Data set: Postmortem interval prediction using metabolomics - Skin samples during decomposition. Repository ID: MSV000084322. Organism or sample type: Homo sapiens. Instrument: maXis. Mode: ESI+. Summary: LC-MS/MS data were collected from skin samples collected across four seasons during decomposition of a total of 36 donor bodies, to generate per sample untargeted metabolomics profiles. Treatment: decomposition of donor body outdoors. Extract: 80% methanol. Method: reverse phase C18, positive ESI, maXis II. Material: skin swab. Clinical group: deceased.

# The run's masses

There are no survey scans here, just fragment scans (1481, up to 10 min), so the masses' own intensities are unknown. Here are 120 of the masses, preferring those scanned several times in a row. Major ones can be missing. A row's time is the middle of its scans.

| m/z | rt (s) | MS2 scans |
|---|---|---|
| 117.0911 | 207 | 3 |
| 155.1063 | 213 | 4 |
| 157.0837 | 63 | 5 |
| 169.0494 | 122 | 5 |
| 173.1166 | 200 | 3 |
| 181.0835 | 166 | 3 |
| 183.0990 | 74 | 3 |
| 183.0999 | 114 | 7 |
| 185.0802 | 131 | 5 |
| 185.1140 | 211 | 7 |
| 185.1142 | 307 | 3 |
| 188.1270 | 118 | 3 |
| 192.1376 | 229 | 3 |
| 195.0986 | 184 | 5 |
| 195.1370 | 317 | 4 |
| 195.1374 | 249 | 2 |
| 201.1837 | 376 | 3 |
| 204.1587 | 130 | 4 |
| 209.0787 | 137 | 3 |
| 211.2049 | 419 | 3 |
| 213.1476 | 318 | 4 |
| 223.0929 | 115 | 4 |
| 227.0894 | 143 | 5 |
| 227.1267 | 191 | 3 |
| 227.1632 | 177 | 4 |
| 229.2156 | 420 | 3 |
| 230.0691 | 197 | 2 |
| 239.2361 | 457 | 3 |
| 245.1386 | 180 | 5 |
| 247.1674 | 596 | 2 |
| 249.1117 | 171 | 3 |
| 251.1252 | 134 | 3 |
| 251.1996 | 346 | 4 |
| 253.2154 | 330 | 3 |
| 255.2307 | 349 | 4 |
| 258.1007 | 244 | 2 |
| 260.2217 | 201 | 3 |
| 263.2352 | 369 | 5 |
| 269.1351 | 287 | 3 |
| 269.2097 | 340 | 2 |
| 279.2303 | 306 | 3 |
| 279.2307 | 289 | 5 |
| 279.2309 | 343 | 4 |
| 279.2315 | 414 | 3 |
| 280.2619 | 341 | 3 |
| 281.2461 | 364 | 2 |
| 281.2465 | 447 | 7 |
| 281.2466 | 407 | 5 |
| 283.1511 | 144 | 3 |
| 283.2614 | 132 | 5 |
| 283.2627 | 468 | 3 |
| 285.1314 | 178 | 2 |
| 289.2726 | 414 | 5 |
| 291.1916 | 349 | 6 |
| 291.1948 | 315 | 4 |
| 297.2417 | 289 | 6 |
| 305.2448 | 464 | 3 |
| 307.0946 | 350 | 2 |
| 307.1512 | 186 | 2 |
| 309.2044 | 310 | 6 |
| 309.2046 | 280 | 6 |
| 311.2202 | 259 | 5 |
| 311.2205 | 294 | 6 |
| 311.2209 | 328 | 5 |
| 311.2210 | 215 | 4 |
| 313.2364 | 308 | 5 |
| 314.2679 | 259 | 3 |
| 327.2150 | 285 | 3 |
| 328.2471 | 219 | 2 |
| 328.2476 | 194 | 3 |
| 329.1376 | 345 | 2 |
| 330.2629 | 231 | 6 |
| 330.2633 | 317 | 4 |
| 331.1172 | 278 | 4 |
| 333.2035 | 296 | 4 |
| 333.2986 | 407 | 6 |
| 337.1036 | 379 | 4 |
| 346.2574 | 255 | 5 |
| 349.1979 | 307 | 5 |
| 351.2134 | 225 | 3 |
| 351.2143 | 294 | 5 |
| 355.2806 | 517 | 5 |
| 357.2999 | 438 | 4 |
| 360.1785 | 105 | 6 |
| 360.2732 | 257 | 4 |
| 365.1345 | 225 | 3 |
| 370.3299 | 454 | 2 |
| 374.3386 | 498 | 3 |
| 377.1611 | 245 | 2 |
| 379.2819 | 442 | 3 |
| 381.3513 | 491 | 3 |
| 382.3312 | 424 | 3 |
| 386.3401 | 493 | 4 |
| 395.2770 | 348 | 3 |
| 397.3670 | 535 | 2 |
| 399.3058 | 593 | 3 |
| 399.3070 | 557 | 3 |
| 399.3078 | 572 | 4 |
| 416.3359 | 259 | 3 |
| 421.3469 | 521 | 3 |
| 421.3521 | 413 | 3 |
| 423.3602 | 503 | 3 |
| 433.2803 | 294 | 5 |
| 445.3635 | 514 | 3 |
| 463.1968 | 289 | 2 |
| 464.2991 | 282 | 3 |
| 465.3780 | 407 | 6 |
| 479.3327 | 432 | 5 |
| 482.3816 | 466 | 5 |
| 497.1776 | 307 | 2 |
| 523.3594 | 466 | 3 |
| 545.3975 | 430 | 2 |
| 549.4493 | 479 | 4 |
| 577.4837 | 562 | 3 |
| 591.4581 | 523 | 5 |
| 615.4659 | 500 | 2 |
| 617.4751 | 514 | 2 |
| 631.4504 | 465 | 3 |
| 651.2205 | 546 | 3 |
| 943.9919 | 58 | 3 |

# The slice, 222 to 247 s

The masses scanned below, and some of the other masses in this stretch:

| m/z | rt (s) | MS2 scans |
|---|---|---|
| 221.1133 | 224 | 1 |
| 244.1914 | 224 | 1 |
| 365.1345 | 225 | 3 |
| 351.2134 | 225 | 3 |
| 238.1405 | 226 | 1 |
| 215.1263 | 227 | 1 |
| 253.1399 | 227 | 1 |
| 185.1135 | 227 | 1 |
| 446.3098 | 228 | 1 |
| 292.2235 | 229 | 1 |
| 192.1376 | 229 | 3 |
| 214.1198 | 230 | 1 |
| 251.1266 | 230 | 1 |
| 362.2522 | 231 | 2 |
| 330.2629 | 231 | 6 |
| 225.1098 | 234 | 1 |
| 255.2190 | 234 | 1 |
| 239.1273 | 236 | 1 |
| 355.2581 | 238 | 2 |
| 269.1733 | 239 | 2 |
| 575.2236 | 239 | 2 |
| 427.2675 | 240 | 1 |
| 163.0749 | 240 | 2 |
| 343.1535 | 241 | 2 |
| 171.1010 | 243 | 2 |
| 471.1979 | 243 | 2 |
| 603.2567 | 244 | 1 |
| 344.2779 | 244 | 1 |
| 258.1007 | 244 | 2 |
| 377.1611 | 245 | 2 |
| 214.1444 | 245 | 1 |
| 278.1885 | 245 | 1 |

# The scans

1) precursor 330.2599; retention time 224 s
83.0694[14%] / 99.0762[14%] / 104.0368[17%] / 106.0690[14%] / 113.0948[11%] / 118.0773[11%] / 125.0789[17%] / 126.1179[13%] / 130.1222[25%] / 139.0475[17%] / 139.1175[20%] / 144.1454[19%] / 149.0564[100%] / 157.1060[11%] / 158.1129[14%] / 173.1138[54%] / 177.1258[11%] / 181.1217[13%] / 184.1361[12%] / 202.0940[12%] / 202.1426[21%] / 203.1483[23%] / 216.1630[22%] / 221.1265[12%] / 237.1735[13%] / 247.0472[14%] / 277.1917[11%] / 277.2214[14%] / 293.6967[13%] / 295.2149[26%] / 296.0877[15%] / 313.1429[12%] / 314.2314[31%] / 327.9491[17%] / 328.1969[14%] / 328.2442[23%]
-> Tentative composition C18H36NO4+. This scan alone may not settle the call. Some main peaks are unassigned, so the spectrum may be mixed.

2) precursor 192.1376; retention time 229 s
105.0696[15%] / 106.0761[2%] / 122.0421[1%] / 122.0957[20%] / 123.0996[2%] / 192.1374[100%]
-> Likely formula C12H17NO ([M+H]+, ion C12H18NO+). Confidence 0.99.
Possible structures for C12H17NO [M+H]+ (probability): N-Phenethylisobutyramide, CC(C)C(=O)NCCc1ccccc1 0.12; C4 0 N-Acyl 2-phenylethylamine, CCCC(=O)NCCc1ccccc1 0.04; other 0.84
Peak formulas, by exact mass: 105.0696 = C8H9+ (C4H9NO lost); 122.0957 = C8H12N+ (C4H6O lost); 192.1374 = C12H18NO+ precursor

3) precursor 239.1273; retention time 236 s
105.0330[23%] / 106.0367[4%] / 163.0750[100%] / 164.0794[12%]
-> Likely formula C13H18O4 ([M+H]+, ion C13H19O4+). Confidence 1.00. Class: Benzene and substituted derivatives.
Peak formulas, by exact mass: 105.0330 = C7H5O+ (C6H14O3 lost); 163.0750 = C10H11O2+ (C3H8O2 lost)

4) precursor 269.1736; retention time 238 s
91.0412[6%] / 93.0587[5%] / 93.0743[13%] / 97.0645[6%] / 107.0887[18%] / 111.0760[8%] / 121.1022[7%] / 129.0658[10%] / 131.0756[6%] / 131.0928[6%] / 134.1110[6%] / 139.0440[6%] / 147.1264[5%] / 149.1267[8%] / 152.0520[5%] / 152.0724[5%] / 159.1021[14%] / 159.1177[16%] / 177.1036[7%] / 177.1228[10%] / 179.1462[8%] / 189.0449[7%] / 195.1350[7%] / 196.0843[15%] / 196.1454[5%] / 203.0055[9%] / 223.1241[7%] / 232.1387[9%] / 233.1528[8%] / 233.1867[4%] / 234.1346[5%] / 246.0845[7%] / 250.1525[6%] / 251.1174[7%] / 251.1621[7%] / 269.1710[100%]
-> Neutral losses: H2O to 251.1621, 2 H2O to 233.1528. Fragments with one fitting formula: 121.1022 C9H13+. Formula: undetermined. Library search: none.

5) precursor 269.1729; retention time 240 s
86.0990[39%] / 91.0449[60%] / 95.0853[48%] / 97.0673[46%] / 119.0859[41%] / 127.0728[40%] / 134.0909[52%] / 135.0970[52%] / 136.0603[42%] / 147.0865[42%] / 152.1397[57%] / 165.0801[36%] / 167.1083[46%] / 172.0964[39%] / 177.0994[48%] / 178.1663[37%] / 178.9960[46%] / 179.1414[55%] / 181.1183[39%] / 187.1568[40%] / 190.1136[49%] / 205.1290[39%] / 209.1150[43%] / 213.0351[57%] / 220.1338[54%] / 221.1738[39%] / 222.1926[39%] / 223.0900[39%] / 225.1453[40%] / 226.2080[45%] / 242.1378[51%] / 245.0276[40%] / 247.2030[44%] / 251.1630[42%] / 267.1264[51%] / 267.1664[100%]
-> Tentative composition C15H25O4+. This scan alone may not settle the call. Some main peaks are unassigned, so the spectrum may be mixed.

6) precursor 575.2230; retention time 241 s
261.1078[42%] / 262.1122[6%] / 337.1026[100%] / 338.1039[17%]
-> Tentative composition C31H36NaO9+. Confidence 0.60.
Peak formulas, by exact mass: 261.1078 = C13H18NaO4+; 337.1026 = C18H18NaO5+

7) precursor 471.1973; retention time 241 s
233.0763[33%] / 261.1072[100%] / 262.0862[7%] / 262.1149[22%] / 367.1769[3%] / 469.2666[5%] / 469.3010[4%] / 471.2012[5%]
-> Likely formula C24H32O8 ([M+Na]+, ion C24H32NaO8+). Confidence 0.78.
Peak formulas, by exact mass: 233.0763 = C11H14NaO4+; 261.1072 = C13H18NaO4+; 471.2012 = C24H32NaO8+ precursor

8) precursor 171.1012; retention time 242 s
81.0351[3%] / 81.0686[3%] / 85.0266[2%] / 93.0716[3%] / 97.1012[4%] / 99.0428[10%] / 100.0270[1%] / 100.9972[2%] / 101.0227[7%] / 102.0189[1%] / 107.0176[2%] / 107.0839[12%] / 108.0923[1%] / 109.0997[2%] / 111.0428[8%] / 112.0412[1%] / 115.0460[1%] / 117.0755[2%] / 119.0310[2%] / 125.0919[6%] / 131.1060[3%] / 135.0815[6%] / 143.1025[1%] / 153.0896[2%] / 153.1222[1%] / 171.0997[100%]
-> Composition C9H15O3+; not identified further. Confidence 1.00.
Peak formulas, by exact mass: 81.0351 = C5H5O+ (C4H10O2 lost); 81.0686 = C6H9+ (C3H6O3 lost); 93.0716 = C7H9+ (C2H6O3 lost); 97.1012 = C7H13+ (C2H2O3 lost); 99.0428 = C5H7O2+ (C4H8O lost); 101.0227 = C4H5O3+ (C5H10 lost); 107.0839 = C8H11+ (CH2O2 + H2O lost); 109.0997 = C8H13+ (CH2O3 lost); 111.0428 = C6H7O2+ (C3H8O lost); 135.0815 = C9H11O+ (2 H2O lost); 153.0896 = C9H13O2+ (H2O lost); 171.0997 = C9H15O3+ precursor

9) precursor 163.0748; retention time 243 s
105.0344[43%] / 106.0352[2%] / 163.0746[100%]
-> Composition C10H11O2+; not identified further. Possibly formed in the source. Confidence 1.00.
Peak formulas, by exact mass: 105.0344 = C7H5O+ (C3H6O lost); 163.0746 = C10H11O2+ precursor

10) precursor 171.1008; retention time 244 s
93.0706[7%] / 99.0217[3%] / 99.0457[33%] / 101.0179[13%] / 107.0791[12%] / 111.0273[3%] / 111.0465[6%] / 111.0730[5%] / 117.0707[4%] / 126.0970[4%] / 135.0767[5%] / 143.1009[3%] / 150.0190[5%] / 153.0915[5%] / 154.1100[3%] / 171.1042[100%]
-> Neutral losses: H2O to 153.0915, 3 H2O to 117.0707. Fragments with one fitting formula: 99.0457 C5H7O2+, 93.0706 C7H9+. Formula: undetermined. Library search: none.

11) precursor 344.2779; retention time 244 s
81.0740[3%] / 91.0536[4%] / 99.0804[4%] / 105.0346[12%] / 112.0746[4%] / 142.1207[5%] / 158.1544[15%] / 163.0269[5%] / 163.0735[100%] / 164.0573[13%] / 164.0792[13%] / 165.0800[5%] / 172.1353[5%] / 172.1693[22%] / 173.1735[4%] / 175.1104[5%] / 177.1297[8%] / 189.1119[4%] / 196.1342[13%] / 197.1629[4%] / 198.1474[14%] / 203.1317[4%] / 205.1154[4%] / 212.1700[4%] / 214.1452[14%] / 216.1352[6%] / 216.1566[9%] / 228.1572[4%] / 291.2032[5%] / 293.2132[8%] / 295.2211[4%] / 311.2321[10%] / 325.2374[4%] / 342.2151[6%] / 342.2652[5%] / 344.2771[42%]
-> Tentative composition C19H38NO4+. This scan alone may not settle the call. Some main peaks are unassigned, so the spectrum may be mixed.

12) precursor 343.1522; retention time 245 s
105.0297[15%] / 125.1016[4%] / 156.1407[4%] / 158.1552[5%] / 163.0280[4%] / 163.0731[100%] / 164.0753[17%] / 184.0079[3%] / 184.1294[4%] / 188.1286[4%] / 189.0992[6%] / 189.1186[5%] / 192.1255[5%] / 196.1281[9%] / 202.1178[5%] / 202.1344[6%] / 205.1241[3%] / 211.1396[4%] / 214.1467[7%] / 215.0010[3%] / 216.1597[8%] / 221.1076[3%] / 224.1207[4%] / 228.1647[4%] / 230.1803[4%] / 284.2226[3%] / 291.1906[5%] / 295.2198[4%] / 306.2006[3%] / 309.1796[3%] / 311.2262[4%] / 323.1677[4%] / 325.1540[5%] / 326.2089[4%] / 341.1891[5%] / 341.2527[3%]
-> Composition C20H23O5+; not identified further. Some main peaks are unassigned, so the spectrum may be mixed.

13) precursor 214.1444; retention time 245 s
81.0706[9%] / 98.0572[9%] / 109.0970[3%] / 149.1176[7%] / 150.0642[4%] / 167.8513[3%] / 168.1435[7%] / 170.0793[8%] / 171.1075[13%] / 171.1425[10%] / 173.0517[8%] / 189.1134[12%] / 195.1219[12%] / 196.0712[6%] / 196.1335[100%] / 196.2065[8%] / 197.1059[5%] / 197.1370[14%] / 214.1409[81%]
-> Neutral losses: H2O to 196.1335. Candidate ion formulas, none certain: C11H20NO3+ 0.75. If right, neutral C11H19NO3, [M+H]+. Under C11H20NO3+: assigned ions: 196.1335 C11H18NO2+, 149.1176 C7H17O3+, 81.0706 C6H9+. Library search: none.

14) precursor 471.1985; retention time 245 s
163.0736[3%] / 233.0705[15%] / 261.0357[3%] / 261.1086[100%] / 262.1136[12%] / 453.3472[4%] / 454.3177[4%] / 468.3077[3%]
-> Likely formula C24H32O8 ([M+Na]+, ion C24H32NaO8+). This scan alone may not settle the call. Confidence 0.77.
Peak formulas, by exact mass: 261.1086 = C13H18NaO4+

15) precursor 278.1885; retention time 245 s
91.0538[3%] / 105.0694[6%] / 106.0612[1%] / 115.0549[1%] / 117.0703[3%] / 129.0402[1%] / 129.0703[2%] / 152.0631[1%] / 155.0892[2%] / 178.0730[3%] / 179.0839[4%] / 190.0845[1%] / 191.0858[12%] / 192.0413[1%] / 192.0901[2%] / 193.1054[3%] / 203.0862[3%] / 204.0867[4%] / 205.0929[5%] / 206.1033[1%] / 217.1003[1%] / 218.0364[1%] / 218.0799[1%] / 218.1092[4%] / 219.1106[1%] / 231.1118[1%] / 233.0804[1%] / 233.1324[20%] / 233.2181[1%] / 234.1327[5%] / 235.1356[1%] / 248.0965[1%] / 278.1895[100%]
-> Composition C20H24N+; not identified further. Confidence 1.00. Class: Dibenzocycloheptenes.
Peak formulas, by exact mass: 91.0538 = C7H7+ (C13H17N lost); 105.0694 = C8H9+ (C12H15N lost); 117.0703 = C9H9+ (C11H15N lost); 129.0703 = C10H9+ (C10H15N lost); 179.0839 = C14H11+ (C6H13N lost); 191.0858 = C15H11+ (C5H13N lost); 233.1324 = C18H17+ (C2H7N lost); 278.1895 = C20H24N+ precursor

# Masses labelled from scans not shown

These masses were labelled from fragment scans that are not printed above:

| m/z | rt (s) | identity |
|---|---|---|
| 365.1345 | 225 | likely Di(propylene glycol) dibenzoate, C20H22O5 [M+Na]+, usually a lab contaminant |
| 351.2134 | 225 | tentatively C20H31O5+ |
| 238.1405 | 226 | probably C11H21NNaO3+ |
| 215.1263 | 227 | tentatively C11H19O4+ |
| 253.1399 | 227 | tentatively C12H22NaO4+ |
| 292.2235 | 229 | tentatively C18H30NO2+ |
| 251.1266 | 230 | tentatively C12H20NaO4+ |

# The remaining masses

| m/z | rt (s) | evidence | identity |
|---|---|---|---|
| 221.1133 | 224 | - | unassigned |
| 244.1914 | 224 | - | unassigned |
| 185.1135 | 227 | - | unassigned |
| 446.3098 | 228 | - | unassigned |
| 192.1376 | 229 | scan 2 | probably C12H17NO [M+H]+ |
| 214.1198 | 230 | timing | probably [M+Na]+ of the molecule that gives 192.1376 (C12H17NO) |
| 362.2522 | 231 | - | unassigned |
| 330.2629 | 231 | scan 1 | tentatively C18H36NO4+ (the spectrum may be mixed) |
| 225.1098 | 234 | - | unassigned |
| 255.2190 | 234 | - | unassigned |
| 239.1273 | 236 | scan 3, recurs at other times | probably C13H18O4 [M+H]+ (perhaps background, or a peak's tail) |
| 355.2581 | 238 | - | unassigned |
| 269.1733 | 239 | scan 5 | tentatively C15H25O4+ (the spectrum may be mixed) |
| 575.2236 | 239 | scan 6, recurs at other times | tentatively C31H36NaO9+ (perhaps background, or a peak's tail) |
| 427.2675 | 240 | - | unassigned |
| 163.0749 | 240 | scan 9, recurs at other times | C10H11O2+ (perhaps background, or a peak's tail) |
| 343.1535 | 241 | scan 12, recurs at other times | probably C20H23O5+ (the spectrum may be mixed) (perhaps background, or a peak's tail) |
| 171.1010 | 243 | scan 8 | C9H15O3+ |
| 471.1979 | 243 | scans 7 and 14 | probably C24H32O8 [M+Na]+ |
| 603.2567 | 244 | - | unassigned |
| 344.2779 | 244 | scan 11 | tentatively C19H38NO4+ (the spectrum may be mixed) |
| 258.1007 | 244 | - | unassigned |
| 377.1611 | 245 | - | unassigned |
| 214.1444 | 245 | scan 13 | unassigned |
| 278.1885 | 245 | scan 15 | C20H24N+ |

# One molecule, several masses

- At 229 s, 2 masses probably come from one molecule, C12H17NO: 192.1376 [M+H]+ and 214.1198 [M+Na]+.